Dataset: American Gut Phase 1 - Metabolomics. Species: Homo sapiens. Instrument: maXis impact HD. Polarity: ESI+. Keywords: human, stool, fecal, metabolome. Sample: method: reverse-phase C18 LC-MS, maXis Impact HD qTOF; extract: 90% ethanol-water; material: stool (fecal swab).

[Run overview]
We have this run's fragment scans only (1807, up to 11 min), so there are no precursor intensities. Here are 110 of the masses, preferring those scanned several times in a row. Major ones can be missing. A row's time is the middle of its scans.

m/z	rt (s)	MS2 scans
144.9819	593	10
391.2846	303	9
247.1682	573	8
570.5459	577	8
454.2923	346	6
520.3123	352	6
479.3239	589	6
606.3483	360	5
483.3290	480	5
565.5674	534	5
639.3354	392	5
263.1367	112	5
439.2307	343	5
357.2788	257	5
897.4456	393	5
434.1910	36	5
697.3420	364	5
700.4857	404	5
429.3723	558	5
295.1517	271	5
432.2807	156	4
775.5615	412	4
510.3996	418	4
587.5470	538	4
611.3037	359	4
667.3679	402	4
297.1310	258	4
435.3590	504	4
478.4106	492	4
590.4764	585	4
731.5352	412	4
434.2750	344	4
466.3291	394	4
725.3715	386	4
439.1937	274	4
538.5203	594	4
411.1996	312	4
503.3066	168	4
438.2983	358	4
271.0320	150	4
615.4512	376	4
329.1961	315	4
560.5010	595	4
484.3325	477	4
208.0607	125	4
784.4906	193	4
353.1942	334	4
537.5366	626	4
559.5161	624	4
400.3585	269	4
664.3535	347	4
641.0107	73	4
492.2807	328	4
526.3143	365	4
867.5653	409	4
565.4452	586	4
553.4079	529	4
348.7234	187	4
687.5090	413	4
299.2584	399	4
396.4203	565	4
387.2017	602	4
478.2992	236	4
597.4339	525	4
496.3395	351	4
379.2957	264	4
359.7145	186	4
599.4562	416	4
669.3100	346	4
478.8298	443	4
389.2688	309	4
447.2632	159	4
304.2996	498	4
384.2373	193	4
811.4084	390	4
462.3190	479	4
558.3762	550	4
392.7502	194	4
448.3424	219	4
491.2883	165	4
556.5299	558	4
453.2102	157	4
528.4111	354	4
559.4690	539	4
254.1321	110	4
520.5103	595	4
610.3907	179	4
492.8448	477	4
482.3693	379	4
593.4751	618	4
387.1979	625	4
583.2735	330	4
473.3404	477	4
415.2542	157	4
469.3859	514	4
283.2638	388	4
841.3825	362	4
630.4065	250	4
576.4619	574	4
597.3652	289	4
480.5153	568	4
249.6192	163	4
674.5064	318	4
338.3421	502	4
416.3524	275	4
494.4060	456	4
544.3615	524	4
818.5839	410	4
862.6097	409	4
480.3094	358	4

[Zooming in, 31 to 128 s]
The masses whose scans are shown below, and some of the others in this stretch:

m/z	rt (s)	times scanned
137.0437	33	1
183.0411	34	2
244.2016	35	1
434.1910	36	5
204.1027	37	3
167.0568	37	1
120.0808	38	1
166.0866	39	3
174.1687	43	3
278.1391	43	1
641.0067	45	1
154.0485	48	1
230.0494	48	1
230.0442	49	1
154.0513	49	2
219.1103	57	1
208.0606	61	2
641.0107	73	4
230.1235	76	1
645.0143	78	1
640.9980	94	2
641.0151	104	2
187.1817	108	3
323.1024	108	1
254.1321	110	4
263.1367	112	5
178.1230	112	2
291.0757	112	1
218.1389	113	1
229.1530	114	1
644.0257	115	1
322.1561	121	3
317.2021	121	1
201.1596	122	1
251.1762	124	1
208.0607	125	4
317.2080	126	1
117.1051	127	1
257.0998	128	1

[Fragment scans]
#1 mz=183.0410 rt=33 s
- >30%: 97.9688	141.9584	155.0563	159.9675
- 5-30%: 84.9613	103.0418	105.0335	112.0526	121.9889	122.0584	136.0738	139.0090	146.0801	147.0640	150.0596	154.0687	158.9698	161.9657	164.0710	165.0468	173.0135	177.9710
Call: Precursor loses HCl to 147.0640.

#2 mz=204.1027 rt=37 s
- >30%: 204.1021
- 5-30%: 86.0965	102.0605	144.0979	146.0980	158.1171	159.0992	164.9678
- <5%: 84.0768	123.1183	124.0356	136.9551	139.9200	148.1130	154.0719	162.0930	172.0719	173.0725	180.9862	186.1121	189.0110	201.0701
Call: Best ion formula, uncertain: C12H14NO2+. A better scan would help confirm this.

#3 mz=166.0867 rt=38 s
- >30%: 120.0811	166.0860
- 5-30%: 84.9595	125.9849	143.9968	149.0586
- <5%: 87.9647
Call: [M+H]+ of C9H11NO2, probably Phenylalanine, NC(Cc1ccccc1)C(=O)O. Class: Carboxylic acids and derivatives. A better scan would help confirm this.
Chance of each structure for C9H11NO2 [M+H]+: Phenylalanine, NC(Cc1ccccc1)C(=O)O: 0.81 | something else: 0.19
Peaks: m/z 166.0860 precursor | m/z 149.0586 C9H9O2+ | m/z 120.0811 C8H10N+ phenylalanine immonium

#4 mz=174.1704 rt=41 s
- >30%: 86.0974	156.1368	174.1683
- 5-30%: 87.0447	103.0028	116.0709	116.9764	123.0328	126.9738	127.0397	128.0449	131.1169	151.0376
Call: No annotation.

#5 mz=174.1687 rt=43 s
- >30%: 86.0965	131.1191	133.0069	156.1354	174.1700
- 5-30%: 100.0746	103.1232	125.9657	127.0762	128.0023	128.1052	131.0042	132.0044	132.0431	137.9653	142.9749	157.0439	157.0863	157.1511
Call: Not annotated.

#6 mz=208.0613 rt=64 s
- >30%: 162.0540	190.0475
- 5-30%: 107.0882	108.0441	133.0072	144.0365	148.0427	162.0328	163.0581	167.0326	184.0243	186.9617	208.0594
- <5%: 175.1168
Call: Best ion formula, uncertain: C10H10NO4+. A better scan would help confirm this.
Peaks: m/z 208.0594 precursor | m/z 167.0326 C8H7O4+ | m/z 162.0540 C9H8NO2+ | m/z 108.0441 C6H6NO+

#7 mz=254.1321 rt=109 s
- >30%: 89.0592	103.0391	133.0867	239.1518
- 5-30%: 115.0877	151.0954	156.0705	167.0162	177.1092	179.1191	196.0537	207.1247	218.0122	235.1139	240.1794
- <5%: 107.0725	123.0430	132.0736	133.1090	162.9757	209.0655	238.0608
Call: No annotation.

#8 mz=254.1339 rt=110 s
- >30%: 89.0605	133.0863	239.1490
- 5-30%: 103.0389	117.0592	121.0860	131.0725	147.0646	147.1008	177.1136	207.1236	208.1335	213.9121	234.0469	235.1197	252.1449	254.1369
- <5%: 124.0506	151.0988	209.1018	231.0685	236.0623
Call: Low-mass fragments fit 121.0860 C5H13O3+, 103.0389 C4H7O3+.

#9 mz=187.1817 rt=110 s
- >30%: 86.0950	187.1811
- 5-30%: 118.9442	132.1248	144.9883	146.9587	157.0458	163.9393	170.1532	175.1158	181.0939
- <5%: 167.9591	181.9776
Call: Best ion formula, uncertain: C10H23N2O+. A better scan would help confirm this.

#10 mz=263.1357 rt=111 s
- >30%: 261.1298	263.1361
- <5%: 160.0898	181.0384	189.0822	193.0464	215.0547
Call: Best ion formula, uncertain: C12H20N2NaO3+. Another ion of the same compound would help confirm this.

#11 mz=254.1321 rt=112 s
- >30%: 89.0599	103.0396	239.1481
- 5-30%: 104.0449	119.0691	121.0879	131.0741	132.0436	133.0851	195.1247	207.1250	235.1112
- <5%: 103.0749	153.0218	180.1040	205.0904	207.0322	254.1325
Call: Low-mass fragments fit 119.0691 C5H11O3+.

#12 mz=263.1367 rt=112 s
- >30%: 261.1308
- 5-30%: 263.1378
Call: Best ion formula, uncertain: C12H20N2NaO3+. Another ion of the same compound would help confirm this.

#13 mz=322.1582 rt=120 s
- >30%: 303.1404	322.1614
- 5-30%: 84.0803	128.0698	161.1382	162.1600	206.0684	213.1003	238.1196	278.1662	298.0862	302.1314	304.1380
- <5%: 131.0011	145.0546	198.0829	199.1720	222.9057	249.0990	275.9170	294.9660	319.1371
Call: Low-mass fragments fit 162.1600 C7H20N3O+, 84.0803 C5H10N+.

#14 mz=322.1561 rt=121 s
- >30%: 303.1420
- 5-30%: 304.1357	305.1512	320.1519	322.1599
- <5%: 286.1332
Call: Best ion formula, uncertain: C19H20N3O2+. A better scan would help confirm this.

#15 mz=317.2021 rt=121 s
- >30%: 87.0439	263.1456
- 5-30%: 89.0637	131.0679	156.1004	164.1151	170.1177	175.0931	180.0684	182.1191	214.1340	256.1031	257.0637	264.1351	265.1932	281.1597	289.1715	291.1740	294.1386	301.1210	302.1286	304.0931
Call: Low-mass fragments fit 170.1177 C9H16NO2+, 87.0439 C4H7O2+.

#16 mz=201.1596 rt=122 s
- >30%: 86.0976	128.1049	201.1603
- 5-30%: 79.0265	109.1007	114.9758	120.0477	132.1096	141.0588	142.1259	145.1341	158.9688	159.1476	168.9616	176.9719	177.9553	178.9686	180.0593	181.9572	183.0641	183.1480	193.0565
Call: Ion C10H21N2O2+, likely [M+H]+ of C10H20N2O2; structure open.

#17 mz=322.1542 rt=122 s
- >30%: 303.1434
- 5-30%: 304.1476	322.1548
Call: Best ion formula, uncertain: C19H20N3O2+. A better scan would help confirm this.

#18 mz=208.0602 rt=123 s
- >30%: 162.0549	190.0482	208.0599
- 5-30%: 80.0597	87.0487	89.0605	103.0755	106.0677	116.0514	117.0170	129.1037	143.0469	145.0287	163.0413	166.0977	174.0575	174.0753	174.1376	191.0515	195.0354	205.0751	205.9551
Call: Ion C10H10NO4+, likely [M+H]+ of C10H9NO4; structure open.
Peaks: m/z 208.0599 precursor | m/z 162.0549 C9H8NO2+ | m/z 145.0287 C9H5O2+

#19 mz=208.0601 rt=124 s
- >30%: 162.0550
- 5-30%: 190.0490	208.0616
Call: Ion C10H10NO4+, likely [M+H]+ of C10H9NO4; structure open. A better scan would help confirm this.
Peaks: m/z 208.0616 precursor | m/z 190.0490 C10H8NO3+ | m/z 162.0550 C9H8NO2+

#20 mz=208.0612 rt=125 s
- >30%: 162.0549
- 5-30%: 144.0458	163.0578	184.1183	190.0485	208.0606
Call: Ion C10H10NO4+, likely [M+H]+ of C10H9NO4; structure open. A better scan would help confirm this.
Peaks: m/z 190.0485 C10H8NO3+ | m/z 162.0549 C9H8NO2+

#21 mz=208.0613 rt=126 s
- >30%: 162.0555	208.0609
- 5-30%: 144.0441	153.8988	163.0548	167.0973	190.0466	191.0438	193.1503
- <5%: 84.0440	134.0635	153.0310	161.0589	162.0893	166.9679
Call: Ion C10H10NO4+, likely [M+H]+ of C10H9NO4; structure open. A better scan would help confirm this.
Peaks: m/z 208.0609 precursor | m/z 162.0555 C9H8NO2+ | m/z 144.0441 C9H6NO+ | m/z 84.0440 C4H6NO+

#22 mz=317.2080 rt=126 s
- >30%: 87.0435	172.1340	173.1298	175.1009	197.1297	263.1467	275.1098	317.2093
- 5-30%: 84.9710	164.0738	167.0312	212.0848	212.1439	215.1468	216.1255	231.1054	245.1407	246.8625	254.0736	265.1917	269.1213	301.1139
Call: Low-mass fragments fit 87.0435 C4H7O2+.

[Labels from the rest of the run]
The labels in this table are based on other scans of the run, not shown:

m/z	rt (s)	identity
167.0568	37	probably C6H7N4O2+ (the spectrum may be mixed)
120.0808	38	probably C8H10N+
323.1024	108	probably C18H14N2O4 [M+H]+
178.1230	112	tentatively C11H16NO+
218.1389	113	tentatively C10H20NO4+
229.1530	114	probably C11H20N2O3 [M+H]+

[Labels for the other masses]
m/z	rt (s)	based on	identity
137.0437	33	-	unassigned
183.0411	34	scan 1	unassigned
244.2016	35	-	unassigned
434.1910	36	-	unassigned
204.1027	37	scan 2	tentatively C12H14NO2+
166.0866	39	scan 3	likely Phenylalanine, C9H11NO2 [M+H]+
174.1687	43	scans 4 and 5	unassigned
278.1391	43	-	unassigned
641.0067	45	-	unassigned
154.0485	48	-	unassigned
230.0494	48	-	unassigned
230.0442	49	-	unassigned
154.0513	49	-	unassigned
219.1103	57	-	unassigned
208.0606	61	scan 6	tentatively C10H10NO4+
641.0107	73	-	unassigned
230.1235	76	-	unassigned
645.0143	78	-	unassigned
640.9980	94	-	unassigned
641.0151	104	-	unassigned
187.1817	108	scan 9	tentatively C10H23N2O+
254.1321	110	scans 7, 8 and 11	unassigned
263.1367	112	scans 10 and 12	tentatively C12H20N2NaO3+
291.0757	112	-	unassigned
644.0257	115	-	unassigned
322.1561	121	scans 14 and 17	tentatively C19H20N3O2+
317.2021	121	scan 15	unassigned
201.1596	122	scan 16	probably C10H20N2O2 [M+H]+
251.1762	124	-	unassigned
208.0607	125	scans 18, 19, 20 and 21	probably C10H9NO4 [M+H]+
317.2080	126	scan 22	unassigned
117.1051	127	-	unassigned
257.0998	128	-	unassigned